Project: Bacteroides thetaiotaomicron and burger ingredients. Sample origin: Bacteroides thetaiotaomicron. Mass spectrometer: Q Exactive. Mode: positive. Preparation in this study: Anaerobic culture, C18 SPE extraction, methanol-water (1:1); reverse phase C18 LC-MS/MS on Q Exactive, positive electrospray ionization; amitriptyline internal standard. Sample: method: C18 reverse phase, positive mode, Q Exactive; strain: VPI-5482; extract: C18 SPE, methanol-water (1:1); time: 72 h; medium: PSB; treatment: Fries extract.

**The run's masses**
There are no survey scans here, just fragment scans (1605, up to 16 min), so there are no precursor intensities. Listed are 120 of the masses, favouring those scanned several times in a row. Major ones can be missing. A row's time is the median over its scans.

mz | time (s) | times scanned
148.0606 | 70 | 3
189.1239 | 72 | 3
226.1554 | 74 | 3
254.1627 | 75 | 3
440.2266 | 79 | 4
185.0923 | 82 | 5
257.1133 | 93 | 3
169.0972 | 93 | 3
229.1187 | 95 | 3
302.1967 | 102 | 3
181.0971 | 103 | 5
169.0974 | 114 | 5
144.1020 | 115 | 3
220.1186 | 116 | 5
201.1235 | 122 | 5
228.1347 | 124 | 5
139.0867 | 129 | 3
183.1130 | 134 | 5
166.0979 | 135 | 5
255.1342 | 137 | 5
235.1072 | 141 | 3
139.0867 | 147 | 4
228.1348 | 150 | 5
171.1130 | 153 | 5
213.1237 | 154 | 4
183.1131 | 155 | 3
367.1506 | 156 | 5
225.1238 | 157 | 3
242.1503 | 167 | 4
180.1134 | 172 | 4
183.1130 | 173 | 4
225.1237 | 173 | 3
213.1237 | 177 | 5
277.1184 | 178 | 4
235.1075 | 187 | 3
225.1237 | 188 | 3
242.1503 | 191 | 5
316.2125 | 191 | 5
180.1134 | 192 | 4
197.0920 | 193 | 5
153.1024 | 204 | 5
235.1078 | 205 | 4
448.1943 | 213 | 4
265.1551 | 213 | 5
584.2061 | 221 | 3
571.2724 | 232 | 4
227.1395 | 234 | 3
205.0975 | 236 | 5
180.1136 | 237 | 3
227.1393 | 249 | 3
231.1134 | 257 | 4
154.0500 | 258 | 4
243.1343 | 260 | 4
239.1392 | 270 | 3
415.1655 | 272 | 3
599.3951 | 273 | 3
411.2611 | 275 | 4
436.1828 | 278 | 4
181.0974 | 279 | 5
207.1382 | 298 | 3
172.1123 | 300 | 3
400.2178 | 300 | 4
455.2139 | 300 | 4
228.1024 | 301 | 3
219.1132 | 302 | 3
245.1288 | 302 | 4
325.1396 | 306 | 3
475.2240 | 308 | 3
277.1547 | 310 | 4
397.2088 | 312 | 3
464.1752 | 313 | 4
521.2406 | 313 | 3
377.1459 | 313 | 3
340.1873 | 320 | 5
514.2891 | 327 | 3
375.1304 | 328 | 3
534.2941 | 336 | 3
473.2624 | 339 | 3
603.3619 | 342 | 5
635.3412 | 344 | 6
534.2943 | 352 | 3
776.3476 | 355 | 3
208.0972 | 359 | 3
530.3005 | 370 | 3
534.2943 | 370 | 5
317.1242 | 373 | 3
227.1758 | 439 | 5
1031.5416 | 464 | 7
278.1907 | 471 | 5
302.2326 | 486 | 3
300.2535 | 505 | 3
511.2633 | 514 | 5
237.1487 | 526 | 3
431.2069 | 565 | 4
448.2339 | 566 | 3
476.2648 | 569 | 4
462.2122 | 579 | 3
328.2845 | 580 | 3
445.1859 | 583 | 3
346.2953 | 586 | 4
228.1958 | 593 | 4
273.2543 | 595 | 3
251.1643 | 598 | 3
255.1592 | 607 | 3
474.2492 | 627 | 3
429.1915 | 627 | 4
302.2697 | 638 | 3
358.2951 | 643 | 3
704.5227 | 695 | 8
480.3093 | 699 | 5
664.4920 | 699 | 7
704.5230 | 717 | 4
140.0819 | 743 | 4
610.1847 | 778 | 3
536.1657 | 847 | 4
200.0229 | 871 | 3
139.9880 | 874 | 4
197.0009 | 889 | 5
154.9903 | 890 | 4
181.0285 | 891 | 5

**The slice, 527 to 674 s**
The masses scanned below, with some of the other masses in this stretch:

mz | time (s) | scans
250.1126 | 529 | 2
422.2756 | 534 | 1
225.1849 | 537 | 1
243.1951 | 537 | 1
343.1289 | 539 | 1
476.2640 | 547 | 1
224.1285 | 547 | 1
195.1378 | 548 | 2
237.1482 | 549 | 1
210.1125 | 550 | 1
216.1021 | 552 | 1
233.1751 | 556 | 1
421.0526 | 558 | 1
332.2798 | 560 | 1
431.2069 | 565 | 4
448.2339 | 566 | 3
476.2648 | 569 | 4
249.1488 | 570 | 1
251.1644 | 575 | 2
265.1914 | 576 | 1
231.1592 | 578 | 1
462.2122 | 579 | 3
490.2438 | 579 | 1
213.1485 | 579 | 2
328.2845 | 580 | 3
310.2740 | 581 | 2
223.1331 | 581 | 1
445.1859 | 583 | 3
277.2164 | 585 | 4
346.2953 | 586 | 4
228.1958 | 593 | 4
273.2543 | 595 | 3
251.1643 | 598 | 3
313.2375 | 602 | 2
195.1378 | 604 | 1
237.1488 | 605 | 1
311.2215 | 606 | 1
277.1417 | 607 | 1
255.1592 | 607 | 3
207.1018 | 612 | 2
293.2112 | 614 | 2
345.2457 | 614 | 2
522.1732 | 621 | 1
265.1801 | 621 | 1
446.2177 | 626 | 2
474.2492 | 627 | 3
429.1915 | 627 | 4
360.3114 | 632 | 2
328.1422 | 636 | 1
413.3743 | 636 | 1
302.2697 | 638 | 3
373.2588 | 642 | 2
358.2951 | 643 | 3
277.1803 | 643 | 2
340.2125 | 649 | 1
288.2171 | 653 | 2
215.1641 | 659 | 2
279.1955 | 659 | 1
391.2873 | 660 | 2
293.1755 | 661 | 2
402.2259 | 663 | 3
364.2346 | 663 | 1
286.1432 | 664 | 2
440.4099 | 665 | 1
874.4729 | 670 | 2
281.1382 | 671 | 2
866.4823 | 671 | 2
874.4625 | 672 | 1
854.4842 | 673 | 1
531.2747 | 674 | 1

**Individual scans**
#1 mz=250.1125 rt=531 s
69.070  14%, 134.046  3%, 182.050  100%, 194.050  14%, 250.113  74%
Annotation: [M+H]+ of C11H15N5S; best candidate, uncertain: N-(3-methylbut-2-enyl)-2-methylsulfanyl-7H-purin-6-amine, CSc1nc(NCC=C(C)C)c2[nH]cnc2n1. Estimated probability 0.62.
Annotated peaks: 69.070: C5H9+ (loss of C6H7N5S); 182.050: C6H8N5S+ (loss of C5H8); 194.050: C7H8N5S+ (loss of C4H8); 250.113: precursor
Structure candidates for C11H15N5S [M+H]+, most likely first: N-(3-methylbut-2-enyl)-2-methylsulfanyl-7H-purin-6-amine, CSc1nc(NCC=C(C)C)c2[nH]cnc2n1: 0.62; not listed: 0.38

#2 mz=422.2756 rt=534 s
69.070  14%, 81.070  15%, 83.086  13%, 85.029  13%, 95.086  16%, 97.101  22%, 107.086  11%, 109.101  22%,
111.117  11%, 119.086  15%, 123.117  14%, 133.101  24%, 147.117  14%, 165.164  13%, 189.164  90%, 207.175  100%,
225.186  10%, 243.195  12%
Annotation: C20H40NO8+; most likely C20H36O8 as [M+NH4]+. No structure assigned. Estimated probability 0.98.
Annotated peaks: 69.070: C5H9+; 81.070: C6H9+; 83.086: C6H11+; 85.029: C4H5O2+; 95.086: C7H11+; 97.101: C7H13+; 107.086: C8H11+; 109.101: C8H13+; 111.117: C8H15+; 119.086: C9H11+; 123.117: C9H15+; 133.101: C10H13+; 147.117: C11H15+; 165.164: C12H21+; 189.164: C14H21+; 207.175: C14H23O+; 225.186: C14H25O2+ (loss of C6H15NO6); 243.195: C14H27O3+ (loss of C6H13NO5)
Structure candidates for C20H36O8 [M+NH4]+, most likely first: CCC(CCCCCC=CCCCC(=O)O)OC1OC(CO)C(O)C(O)C1O: 0.07; CC(CCCCCCC=CCCCC(=O)O)OC1OC(CO)C(O)C(O)C1O (in silico): 0.03; not listed: 0.90

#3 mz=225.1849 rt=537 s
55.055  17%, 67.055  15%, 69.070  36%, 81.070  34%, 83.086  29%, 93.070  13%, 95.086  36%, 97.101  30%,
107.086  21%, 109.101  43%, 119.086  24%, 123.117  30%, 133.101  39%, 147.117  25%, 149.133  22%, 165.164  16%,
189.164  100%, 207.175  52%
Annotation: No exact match. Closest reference: 12-Hydroxy lauric acid, O=C(O)CCCCCCCCCCCO ([M+H-H2O]+ 199.1693), shifted by +26.0157 (+C2H2). That gives C14H25O2+. Probably C2H2 more (two carbons and a double bond); the site is not known. The formula is firmer than the structure.
Annotated peaks: 55.055: C4H7+ (loss of C10H18O2); 67.055: C5H7+ (loss of C9H18O2); 69.070: C5H9+ (loss of C9H16O2); 81.070: C6H9+ (loss of C8H16O2); 83.086: C6H11+ (loss of C8H14O2); 93.070: C7H9+ (loss of C7H16O2); 95.086: C7H11+ (loss of C7H14O2); 97.101: C7H13+ (loss of C7H12O2); 107.086: C8H11+ (loss of C6H14O2); 109.101: C8H13+ (loss of C6H12O2); 119.086: C9H11+; 123.117: C9H15+ (loss of C5H10O2); 147.117: C11H15+; 149.133: C11H17+ (loss of C3H8O2); 165.164: C12H21+ (loss of C2H4O2); 189.164: C14H21+ (loss of 2 H2O); 207.175: C14H23O+ (loss of H2O)

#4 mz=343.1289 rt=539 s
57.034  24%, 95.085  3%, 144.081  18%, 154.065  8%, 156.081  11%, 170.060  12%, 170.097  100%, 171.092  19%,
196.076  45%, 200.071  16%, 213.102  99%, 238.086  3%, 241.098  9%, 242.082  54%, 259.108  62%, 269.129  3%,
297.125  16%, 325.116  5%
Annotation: Best ion formula, uncertain: C18H19N2O5+. Estimated probability 0.74.
Annotated peaks: 57.034: C3H5O+; 144.081: C10H10N+ (loss of C8H9NO5); 154.065: C11H8N+ (loss of C7H11NO5); 156.081: C11H10N+ (loss of C7H9NO5); 170.060: C11H8NO+ (loss of C7H11NO4); 170.097: C12H12N+ (loss of C6H7NO5); 171.092: C11H11N2+ (loss of C7H8O5); 196.076: C13H10NO+ (loss of C5H9NO4); 200.071: C12H10NO2+ (loss of C6H9NO3); 213.102: C13H13N2O+ (loss of C5H6O4); 241.098: C14H13N2O2+ (loss of C4H6O3); 242.082: C14H12NO3+ (loss of C4H7NO2); 259.108: C14H15N2O3+ (loss of C4H4O2)

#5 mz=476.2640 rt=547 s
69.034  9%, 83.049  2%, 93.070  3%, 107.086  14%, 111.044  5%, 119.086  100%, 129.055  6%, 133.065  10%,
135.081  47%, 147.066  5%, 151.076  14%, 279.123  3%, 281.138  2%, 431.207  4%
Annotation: Best ion formula, uncertain: C26H38NO7+. Estimated probability 0.61.
Annotated peaks: 69.034: C4H5O+; 107.086: C8H11+; 111.044: C6H7O2+; 119.086: C9H11+; 129.055: C6H9O3+; 133.065: C9H9O+; 135.081: C9H11O+; 147.066: C6H11O4+; 151.076: C9H11O2+; 431.207: C24H31O7+ (loss of C2H7N)

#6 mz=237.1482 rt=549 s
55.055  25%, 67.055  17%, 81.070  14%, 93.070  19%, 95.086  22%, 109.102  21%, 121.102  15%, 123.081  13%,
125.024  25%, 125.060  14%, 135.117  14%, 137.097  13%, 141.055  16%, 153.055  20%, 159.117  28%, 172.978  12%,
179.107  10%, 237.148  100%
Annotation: Composition C14H21O3+; not identified further. Estimated probability 0.99.
Annotated peaks: 55.055: C4H7+ (loss of C10H14O3); 67.055: C5H7+ (loss of C9H14O3); 81.070: C6H9+ (loss of C8H12O3); 93.070: C7H9+ (loss of C7H12O3); 95.086: C7H11+ (loss of C7H10O3); 109.102: C8H13+ (loss of C6H8O3); 121.102: C9H13+ (loss of C5H8O3); 123.081: C8H11O+ (loss of C6H10O2); 125.024: C6H5O3+ (loss of C8H16); 125.060: C7H9O2+ (loss of C7H12O); 135.117: C10H15+ (loss of C4H6O3); 137.097: C9H13O+ (loss of C5H8O2); 141.055: C7H9O3+ (loss of C7H12); 153.055: C8H9O3+ (loss of C6H12); 159.117: C12H15+ (loss of C2H6O3); 179.107: C11H15O2+ (loss of C3H6O); 237.148: precursor

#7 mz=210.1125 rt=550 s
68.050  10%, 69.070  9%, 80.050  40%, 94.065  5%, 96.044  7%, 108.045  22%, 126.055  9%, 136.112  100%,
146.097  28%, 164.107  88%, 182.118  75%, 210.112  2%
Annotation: Composition C11H16NO3+; not identified further. Estimated probability 1.00.
Annotated peaks: 68.050: C4H6N+ (loss of C7H10O3); 69.070: C5H9+ (loss of C6H7NO3); 80.050: C5H6N+ (loss of C6H10O3); 94.065: C6H8N+ (loss of C5H8O3); 96.044: C5H6NO+ (loss of C6H10O2); 108.045: C6H6NO+ (loss of C5H10O2); 126.055: C6H8NO2+ (loss of C5H8O); 136.112: C9H14N+ (loss of C2H2O3); 146.097: C10H12N+ (loss of CH2O2 + H2O); 164.107: C10H14NO+ (loss of CH2O2); 182.118: C10H16NO2+ (loss of CO); 210.112: precursor

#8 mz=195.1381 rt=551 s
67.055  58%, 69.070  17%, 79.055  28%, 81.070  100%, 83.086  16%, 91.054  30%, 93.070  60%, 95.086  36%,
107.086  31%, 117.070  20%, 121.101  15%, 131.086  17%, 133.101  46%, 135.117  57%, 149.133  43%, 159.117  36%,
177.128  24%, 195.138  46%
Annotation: Composition C12H19O2+; not identified further. Estimated probability 1.00.
Annotated peaks: 67.055: C5H7+ (loss of C7H12O2); 69.070: C5H9+ (loss of C7H10O2); 79.055: C6H7+ (loss of C6H12O2); 81.070: C6H9+ (loss of C6H10O2); 83.086: C6H11+ (loss of C6H8O2); 91.054: C7H7+ (loss of C5H12O2); 93.070: C7H9+ (loss of C5H10O2); 95.086: C7H11+ (loss of C5H8O2); 107.086: C8H11+ (loss of C4H8O2); 117.070: C9H9+; 121.101: C9H13+ (loss of C3H6O2); 131.086: C10H11+; 133.101: C10H13+ (loss of C2H6O2); 135.117: C10H15+ (loss of C2H4O2); 149.133: C11H17+ (loss of CH2O2); 159.117: C12H15+ (loss of 2 H2O); 177.128: C12H17O+ (loss of H2O); 195.138: precursor

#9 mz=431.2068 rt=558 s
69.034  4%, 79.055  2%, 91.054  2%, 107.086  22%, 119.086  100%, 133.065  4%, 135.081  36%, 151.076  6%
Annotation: Best ion formula, uncertain: C24H31O7+. Estimated probability 0.63.
Annotated peaks: 69.034: C4H5O+; 107.086: C8H11+; 119.086: C9H11+; 133.065: C9H9O+; 135.081: C9H11O+; 151.076: C9H11O2+

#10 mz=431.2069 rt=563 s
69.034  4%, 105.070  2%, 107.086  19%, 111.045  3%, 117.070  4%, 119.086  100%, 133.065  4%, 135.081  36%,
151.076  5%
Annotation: Best ion formula, uncertain: C24H31O7+. Estimated probability 0.63.
Annotated peaks: 107.086: C8H11+; 119.086: C9H11+; 133.065: C9H9O+; 135.081: C9H11O+; 151.076: C9H11O2+

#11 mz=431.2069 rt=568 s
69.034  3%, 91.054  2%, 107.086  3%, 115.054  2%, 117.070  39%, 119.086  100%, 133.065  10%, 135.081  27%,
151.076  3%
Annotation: Best ion formula, uncertain: C24H31O7+. Estimated probability 0.63.
Annotated peaks: 117.070: C9H9+; 119.086: C9H11+; 133.065: C9H9O+; 135.081: C9H11O+

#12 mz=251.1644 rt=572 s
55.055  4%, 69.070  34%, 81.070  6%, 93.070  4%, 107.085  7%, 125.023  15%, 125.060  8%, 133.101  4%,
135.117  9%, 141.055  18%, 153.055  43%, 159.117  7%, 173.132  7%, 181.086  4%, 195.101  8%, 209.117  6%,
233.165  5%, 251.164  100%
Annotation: Composition C15H23O3+; not identified further. Estimated probability 1.00.
Annotated peaks: 55.055: C4H7+ (loss of C11H16O3); 69.070: C5H9+ (loss of C10H14O3); 81.070: C6H9+ (loss of C9H14O3); 93.070: C7H9+ (loss of C8H14O3); 107.085: C8H11+ (loss of C7H12O3); 125.023: C6H5O3+ (loss of C9H18); 125.060: C7H9O2+ (loss of C8H14O); 133.101: C10H13+ (loss of C5H10O3); 135.117: C10H15+ (loss of C5H8O3); 141.055: C7H9O3+ (loss of C8H14); 153.055: C8H9O3+ (loss of C7H14); 159.117: C12H15+ (loss of C3H8O3); 173.132: C13H17+ (loss of C2H6O3); 181.086: C10H13O3+ (loss of C5H10); 195.101: C11H15O3+ (loss of C4H8); 209.117: C12H17O3+ (loss of C3H6); 251.164: precursor

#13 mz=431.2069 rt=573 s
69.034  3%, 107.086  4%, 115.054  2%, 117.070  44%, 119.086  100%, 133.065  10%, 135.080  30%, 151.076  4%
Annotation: Best ion formula, uncertain: C24H31O7+. Estimated probability 0.63.
Annotated peaks: 117.070: C9H9+; 119.086: C9H11+; 133.065: C9H9O+; 135.080: C9H11O+

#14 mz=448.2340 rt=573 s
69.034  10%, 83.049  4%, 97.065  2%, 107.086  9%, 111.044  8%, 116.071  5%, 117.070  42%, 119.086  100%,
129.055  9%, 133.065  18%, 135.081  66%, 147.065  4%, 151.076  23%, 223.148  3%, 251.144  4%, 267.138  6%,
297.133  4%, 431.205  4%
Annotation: Best ion formula, uncertain: C24H34NO7+. Estimated probability 0.77.
Annotated peaks: 69.034: C4H5O+; 83.049: C5H7O+; 107.086: C8H11+; 111.044: C6H7O2+; 117.070: C9H9+; 119.086: C9H11+; 129.055: C6H9O3+; 133.065: C9H9O+; 135.081: C9H11O+; 147.065: C6H11O4+; 151.076: C9H11O2+; 267.138: C18H19O2+ (loss of C6H15NO5)

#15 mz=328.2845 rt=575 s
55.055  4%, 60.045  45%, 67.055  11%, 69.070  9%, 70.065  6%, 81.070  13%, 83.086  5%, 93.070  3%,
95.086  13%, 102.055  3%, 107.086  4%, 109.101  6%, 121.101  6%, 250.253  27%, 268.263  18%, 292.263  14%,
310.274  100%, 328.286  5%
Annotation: Composition C19H38NO3+; not identified further. Estimated probability 1.00.
Annotated peaks: 55.055: C4H7+; 60.045: C2H6NO+; 67.055: C5H7+; 69.070: C5H9+; 70.065: C4H8N+; 81.070: C6H9+; 83.086: C6H11+; 95.086: C7H11+; 107.086: C8H11+; 109.101: C8H13+; 121.101: C9H13+; 250.253: C17H32N+ (loss of C2H6O3); 268.263: C17H34NO+ (loss of C2H4O2); 292.263: C19H34NO+ (loss of 2 H2O); 310.274: C19H36NO2+ (loss of H2O); 328.286: precursor

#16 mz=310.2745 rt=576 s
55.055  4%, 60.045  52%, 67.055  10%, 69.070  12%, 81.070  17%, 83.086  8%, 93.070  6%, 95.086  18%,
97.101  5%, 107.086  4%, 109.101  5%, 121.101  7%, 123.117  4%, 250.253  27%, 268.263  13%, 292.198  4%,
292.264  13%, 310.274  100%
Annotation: Composition C19H36NO2+; not identified further. Estimated probability 1.00.
Annotated peaks: 55.055: C4H7+; 60.045: C2H6NO+; 67.055: C5H7+; 69.070: C5H9+; 81.070: C6H9+; 83.086: C6H11+; 93.070: C7H9+; 95.086: C7H11+; 97.101: C7H13+; 107.086: C8H11+; 109.101: C8H13+; 121.101: C9H13+ (loss of C10H23NO2); 123.117: C9H15+ (loss of C10H21NO2); 250.253: C17H32N+ (loss of C2H4O2); 268.263: C17H34NO+ (loss of C2H2O); 292.264: C19H34NO+ (loss of H2O); 310.274: precursor

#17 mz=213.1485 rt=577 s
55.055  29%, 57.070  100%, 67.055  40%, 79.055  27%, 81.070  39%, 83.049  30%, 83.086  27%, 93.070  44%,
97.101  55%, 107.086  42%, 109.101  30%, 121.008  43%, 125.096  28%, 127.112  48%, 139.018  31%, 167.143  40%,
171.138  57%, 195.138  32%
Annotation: Composition C12H21O3+; not identified further. Estimated probability 1.00.
Annotated peaks: 55.055: C4H7+ (loss of C8H14O3); 57.070: C4H9+ (loss of C8H12O3); 67.055: C5H7+ (loss of C7H14O3); 79.055: C6H7+ (loss of C6H14O3); 81.070: C6H9+ (loss of C6H12O3); 83.049: C5H7O+ (loss of C7H14O2); 83.086: C6H11+ (loss of C6H10O3); 93.070: C7H9+ (loss of C5H12O3); 97.101: C7H13+ (loss of C5H8O3); 107.086: C8H11+ (loss of C4H10O3); 109.101: C8H13+ (loss of C4H8O3); 125.096: C8H13O+ (loss of C4H8O2); 127.112: C8H15O+ (loss of C4H6O2); 167.143: C11H19O+ (loss of CH2O2); 171.138: C10H19O2+ (loss of C2H2O); 195.138: C12H19O2+ (loss of H2O)

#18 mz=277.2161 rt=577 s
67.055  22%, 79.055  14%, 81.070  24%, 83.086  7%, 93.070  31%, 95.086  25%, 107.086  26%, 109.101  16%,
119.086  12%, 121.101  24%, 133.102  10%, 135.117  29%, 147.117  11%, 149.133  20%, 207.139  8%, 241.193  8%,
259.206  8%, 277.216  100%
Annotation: Composition C18H29O2+; not identified further. Estimated probability 1.00.
Annotated peaks: 67.055: C5H7+; 79.055: C6H7+ (loss of C12H22O2); 81.070: C6H9+ (loss of C12H20O2); 83.086: C6H11+ (loss of C12H18O2); 93.070: C7H9+ (loss of C11H20O2); 95.086: C7H11+ (loss of C11H18O2); 107.086: C8H11+ (loss of C10H18O2); 109.101: C8H13+ (loss of C10H16O2); 119.086: C9H11+ (loss of C9H18O2); 121.101: C9H13+ (loss of C9H16O2); 133.102: C10H13+ (loss of C8H16O2); 135.117: C10H15+ (loss of C8H14O2); 147.117: C11H15+ (loss of C7H14O2); 149.133: C11H17+ (loss of C7H12O2); 207.139: C13H19O2+ (loss of C5H10); 259.206: C18H27O+ (loss of H2O); 277.216: precursor

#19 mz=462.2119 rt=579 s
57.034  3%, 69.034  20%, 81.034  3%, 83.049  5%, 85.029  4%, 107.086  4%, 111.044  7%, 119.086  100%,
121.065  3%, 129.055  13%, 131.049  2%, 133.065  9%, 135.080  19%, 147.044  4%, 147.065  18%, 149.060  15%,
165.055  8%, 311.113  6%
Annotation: C24H32NO8+; most likely C24H28O8 as [M+NH4]+. No structure assigned. Estimated probability 0.99.
Annotated peaks: 69.034: C4H5O+; 83.049: C5H7O+; 85.029: C4H5O2+; 107.086: C8H11+; 111.044: C6H7O2+; 119.086: C9H11+; 129.055: C6H9O3+; 133.065: C9H9O+; 135.080: C9H11O+; 147.065: C6H11O4+; 149.060: C9H9O2+; 165.055: C9H9O3+; 311.113: C15H19O7+ (loss of C9H13NO)

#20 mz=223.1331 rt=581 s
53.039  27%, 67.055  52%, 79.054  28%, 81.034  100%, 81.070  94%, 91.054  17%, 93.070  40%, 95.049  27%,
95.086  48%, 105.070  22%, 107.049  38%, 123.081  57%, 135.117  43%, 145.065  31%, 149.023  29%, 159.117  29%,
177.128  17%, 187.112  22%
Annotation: Composition C13H19O3+; not identified further. Estimated probability 1.00.
Annotated peaks: 53.039: C4H5+ (loss of C9H14O3); 67.055: C5H7+ (loss of C8H12O3); 79.054: C6H7+ (loss of C7H12O3); 81.034: C5H5O+ (loss of C8H14O2); 81.070: C6H9+ (loss of C7H10O3); 91.054: C7H7+ (loss of C6H12O3); 93.070: C7H9+ (loss of C6H10O3); 95.049: C6H7O+ (loss of C7H12O2); 95.086: C7H11+ (loss of C6H8O3); 105.070: C8H9+ (loss of C5H10O3); 107.049: C7H7O+ (loss of C6H12O2); 123.081: C8H11O+ (loss of C5H8O2); 135.117: C10H15+ (loss of C3H4O3); 145.065: C10H9O+; 159.117: C12H15+ (loss of CH2O2 + H2O); 177.128: C12H17O+ (loss of CH2O2); 187.112: C13H15O+ (loss of 2 H2O)

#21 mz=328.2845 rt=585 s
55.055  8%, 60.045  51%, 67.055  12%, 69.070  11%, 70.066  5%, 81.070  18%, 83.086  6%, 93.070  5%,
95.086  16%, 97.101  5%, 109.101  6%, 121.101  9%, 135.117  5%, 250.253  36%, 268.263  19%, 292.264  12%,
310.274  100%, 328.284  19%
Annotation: Composition C19H38NO3+; not identified further. Estimated probability 1.00.
Annotated peaks: 55.055: C4H7+; 60.045: C2H6NO+; 67.055: C5H7+; 69.070: C5H9+; 70.066: C4H8N+; 81.070: C6H9+; 83.086: C6H11+; 93.070: C7H9+; 95.086: C7H11+; 97.101: C7H13+; 109.101: C8H13+; 121.101: C9H13+; 135.117: C10H15+; 250.253: C17H32N+ (loss of C2H6O3); 268.263: C17H34NO+ (loss of C2H4O2); 292.264: C19H34NO+ (loss of 2 H2O); 310.274: C19H36NO2+ (loss of H2O); 328.284: precursor

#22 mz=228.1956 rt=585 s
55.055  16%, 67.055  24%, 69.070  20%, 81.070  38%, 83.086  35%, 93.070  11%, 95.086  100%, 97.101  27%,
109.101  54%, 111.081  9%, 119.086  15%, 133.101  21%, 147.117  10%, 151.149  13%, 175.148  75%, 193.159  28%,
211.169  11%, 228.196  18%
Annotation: Composition C13H26NO2+; not identified further. Estimated probability 1.00.
Annotated peaks: 55.055: C4H7+ (loss of C9H19NO2); 67.055: C5H7+ (loss of C8H19NO2); 69.070: C5H9+ (loss of C8H17NO2); 81.070: C6H9+ (loss of C7H17NO2); 83.086: C6H11+ (loss of C7H15NO2); 93.070: C7H9+; 95.086: C7H11+ (loss of C6H15NO2); 97.101: C7H13+ (loss of C6H13NO2); 109.101: C8H13+ (loss of C5H13NO2); 111.081: C7H11O+ (loss of C6H15NO); 119.086: C9H11+; 133.101: C10H13+; 147.117: C11H15+; 151.149: C11H19+ (loss of C2H7NO2); 175.148: C13H19+ (loss of 2 H2O + NH3); 193.159: C13H21O+ (loss of H2O + NH3); 211.169: C13H23O2+ (loss of NH3); 228.196: precursor

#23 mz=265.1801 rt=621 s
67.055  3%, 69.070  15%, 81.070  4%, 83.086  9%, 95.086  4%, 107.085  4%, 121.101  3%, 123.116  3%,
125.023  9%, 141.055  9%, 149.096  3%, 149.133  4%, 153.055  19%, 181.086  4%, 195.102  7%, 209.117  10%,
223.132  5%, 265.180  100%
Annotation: C16H25O3+; most likely C16H24O3 as [M+H]+. No structure assigned. Estimated probability 0.81.
Annotated peaks: 67.055: C5H7+ (loss of C11H18O3); 69.070: C5H9+ (loss of C11H16O3); 81.070: C6H9+ (loss of C10H16O3); 83.086: C6H11+ (loss of C10H14O3); 95.086: C7H11+ (loss of C9H14O3); 107.085: C8H11+ (loss of C8H14O3); 121.101: C9H13+ (loss of C7H12O3); 123.116: C9H15+ (loss of C7H10O3); 125.023: C6H5O3+ (loss of C10H20); 141.055: C7H9O3+ (loss of C9H16); 149.096: C10H13O+ (loss of C6H12O2); 149.133: C11H17+ (loss of C5H8O3); 153.055: C8H9O3+ (loss of C8H16); 181.086: C10H13O3+ (loss of C6H12); 195.102: C11H15O3+ (loss of C5H10); 209.117: C12H17O3+ (loss of C4H8); 223.132: C13H19O3+ (loss of C3H6); 265.180: precursor
Structure candidates for C16H24O3 [M+H]+, most likely first: C=CCCCCCCCCc1cc(OC)cc(=O)o1 (in silico): 0.18; not listed: 0.82

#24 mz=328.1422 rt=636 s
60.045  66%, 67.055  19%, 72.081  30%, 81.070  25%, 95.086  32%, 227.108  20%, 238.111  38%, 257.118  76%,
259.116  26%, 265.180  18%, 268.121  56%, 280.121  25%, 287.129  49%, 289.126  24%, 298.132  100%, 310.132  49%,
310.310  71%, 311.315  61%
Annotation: Losses from the precursor: H2O to 310.132, CH2O to 298.132, C2H4O2 to 268.121. By mass alone: 95.086 C7H11+, 81.070 C6H9+, 72.081 C4H10N+, 67.055 C5H7+, 60.045 C2H6NO+.

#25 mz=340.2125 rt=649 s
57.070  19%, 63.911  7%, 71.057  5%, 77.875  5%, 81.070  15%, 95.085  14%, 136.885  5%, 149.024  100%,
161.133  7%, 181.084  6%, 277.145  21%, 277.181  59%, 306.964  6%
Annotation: C18H30NO5+; most likely C18H26O5 as [M+NH4]+. No structure assigned. Estimated probability 0.87.
Annotated peaks: 57.070: C4H9+; 81.070: C6H9+; 95.085: C7H11+; 149.024: C8H5O3+; 161.133: C12H17+ (loss of C6H13NO5); 277.145: C16H21O4+; 277.181: C17H25O3+ (loss of CH5NO2)

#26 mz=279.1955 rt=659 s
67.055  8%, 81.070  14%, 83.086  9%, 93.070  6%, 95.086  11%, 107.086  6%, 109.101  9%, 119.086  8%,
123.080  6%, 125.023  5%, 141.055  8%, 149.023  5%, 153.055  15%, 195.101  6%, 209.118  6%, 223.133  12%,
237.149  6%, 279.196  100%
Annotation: [M+H]+ of C17H26O3; probably 4-methoxy-6-undec-10-enylpyran-2-one, C=CCCCCCCCCCc1cc(OC)cc(=O)o1 or a near isomer. Estimated probability 0.73.
Annotated peaks: 67.055: C5H7+; 81.070: C6H9+ (loss of C11H18O3); 83.086: C6H11+ (loss of C11H16O3); 93.070: C7H9+ (loss of C10H18O3); 95.086: C7H11+ (loss of C10H16O3); 107.086: C8H11+ (loss of C9H16O3); 109.101: C8H13+ (loss of C9H14O3); 119.086: C9H11+ (loss of C8H16O3); 123.080: C8H11O+ (loss of C9H16O2); 125.023: C6H5O3+ (loss of C11H22); 141.055: C7H9O3+ (loss of C10H18); 153.055: C8H9O3+ (loss of C9H18); 209.118: C12H17O3+ (loss of C5H10); 223.133: C13H19O3+ (loss of C4H8); 237.149: C14H21O3+ (loss of C3H6); 279.196: precursor

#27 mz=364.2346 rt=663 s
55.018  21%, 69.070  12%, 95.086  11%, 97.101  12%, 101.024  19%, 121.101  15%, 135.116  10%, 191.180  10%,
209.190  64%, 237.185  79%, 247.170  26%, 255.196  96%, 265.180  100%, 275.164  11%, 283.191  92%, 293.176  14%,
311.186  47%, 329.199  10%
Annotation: [M+NH4]+ of C17H30O7; a weak lead is 3-Hydroxytetradecane-1,3,4-tricarboxylate, CCCCCCCCCCC(C(=O)O)C(O)(CCC(=O)O)C(=O)O or something close to it. Estimated probability 0.54.
Annotated peaks: 55.018: C3H3O+; 69.070: C5H9+; 95.086: C7H11+; 97.101: C7H13+; 101.024: C4H5O3+; 121.101: C9H13+; 135.116: C10H15+; 191.180: C14H23+; 209.190: C14H25O+ (loss of C3H9NO6); 237.185: C15H25O2+; 247.170: C16H23O2+; 255.196: C15H27O3+ (loss of C2H7NO4); 265.180: C16H25O3+; 275.164: C17H23O3+; 283.191: C16H27O4+; 293.176: C17H25O4+; 311.186: C17H27O5+ (loss of 2 H2O + NH3)
Structure candidates for C17H30O7 [M+NH4]+, most likely first: 3-Hydroxytetradecane-1,3,4-tricarboxylate, CCCCCCCCCCC(C(=O)O)C(O)(CCC(=O)O)C(=O)O: 0.42; 2-hydroxytetradecane-1,2,3-tricarboxylic acid, CCCCCCCCCCCC(C(=O)O)C(O)(CC(=O)O)C(=O)O: 0.21; 2,3-dihydroxy-2-tridecanoylbutanedioic acid, CCCCCCCCCCCCC(=O)C(O)(C(=O)O)C(O)C(=O)O: 0.04; 1-hydroxytetradecane-1,3,4-tricarboxylic acid, CCCCCCCCCCC(C(=O)O)C(CC(O)C(=O)O)C(=O)O: 0.03; not listed: 0.30

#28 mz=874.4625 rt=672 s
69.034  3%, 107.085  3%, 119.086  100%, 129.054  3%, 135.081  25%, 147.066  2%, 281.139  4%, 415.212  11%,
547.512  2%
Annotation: By mass alone: 135.081 C9H11O+, 119.086 C9H11+.

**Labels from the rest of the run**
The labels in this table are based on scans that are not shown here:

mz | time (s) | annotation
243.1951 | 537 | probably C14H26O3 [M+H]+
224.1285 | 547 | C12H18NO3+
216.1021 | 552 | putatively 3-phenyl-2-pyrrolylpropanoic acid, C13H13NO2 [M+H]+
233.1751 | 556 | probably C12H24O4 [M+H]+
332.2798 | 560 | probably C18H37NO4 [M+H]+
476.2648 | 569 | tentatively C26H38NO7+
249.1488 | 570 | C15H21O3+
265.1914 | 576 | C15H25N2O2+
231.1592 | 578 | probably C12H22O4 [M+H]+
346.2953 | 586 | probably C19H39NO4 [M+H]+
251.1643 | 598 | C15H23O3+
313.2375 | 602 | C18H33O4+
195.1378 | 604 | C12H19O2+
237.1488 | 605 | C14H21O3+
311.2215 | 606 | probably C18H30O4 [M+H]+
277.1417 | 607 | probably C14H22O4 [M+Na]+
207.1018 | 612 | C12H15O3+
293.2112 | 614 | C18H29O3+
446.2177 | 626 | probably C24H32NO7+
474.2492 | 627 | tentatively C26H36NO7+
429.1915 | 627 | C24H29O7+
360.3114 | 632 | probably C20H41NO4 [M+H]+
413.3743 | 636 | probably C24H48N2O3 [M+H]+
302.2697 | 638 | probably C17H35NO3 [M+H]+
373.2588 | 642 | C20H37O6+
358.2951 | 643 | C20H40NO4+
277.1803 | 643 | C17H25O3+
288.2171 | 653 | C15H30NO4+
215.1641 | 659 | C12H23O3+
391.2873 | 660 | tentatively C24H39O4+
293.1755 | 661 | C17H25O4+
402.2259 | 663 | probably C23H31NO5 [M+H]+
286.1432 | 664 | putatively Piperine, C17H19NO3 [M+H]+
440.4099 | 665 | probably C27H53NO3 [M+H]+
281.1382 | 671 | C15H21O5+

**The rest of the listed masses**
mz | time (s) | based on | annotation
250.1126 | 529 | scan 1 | tentatively N-(3-methylbut-2-enyl)-2-methylsulfanyl-7H-purin-6-amine, C11H15N5S [M+H]+
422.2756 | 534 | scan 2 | probably C20H36O8 [M+NH4]+
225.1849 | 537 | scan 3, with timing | probably [M+H-H2O]+ of the molecule that gives 243.1951 (C14H26O3)
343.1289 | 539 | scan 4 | tentatively C18H19N2O5+
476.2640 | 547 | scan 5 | tentatively C26H38NO7+
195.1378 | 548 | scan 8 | C12H19O2+
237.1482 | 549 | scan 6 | C14H21O3+
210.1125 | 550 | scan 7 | C11H16NO3+
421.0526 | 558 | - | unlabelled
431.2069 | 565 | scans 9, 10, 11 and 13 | tentatively C24H31O7+
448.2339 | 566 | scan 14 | tentatively C24H34NO7+
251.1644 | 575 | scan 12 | C15H23O3+
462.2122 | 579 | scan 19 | probably C24H28O8 [M+NH4]+
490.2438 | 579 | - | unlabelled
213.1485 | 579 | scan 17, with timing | probably [M+H-H2O]+ of the molecule that gives 231.1592 (C12H22O4)
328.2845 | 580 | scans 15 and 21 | C19H38NO3+
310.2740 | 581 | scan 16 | C19H36NO2+
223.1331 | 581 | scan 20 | C13H19O3+
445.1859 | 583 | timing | probably [M+H]+ of the molecule that gives 462.2122 (C24H28O8)
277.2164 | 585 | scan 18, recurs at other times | C18H29O2+ (perhaps background, or a peak's tail)
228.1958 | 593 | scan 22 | C13H26NO2+
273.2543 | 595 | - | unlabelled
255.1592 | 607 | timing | probably [M+H]+ of the molecule that gives 277.1417 (C14H22O4)
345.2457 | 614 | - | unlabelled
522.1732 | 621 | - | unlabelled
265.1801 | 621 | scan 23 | probably C16H24O3 [M+H]+
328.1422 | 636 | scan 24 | unlabelled
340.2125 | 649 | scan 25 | probably C18H26O5 [M+NH4]+
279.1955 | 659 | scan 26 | likely 4-methoxy-6-undec-10-enylpyran-2-one or an isomer, C17H26O3 [M+H]+
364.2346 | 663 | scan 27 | tentatively 3-Hydroxytetradecane-1,3,4-tricarboxylate or an isomer, C17H30O7 [M+NH4]+
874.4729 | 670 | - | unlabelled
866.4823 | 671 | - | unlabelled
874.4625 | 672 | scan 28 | unlabelled
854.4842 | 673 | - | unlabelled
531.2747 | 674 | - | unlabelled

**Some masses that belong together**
- At 537 s, 2 masses probably come from one molecule, C14H26O3: 243.1951 [M+H]+ and 225.1849 [M+H-H2O]+.
- At 578 s, 2 masses probably come from one molecule, C12H22O4: 231.1592 [M+H]+ and 213.1485 [M+H-H2O]+.
- At 579 s, 2 masses probably come from one molecule, C24H28O8: 462.2122 [M+NH4]+ and 445.1859 [M+H]+.
- At 607 s, 2 masses probably come from one molecule, C14H22O4: 277.1417 [M+Na]+ and 255.1592 [M+H]+.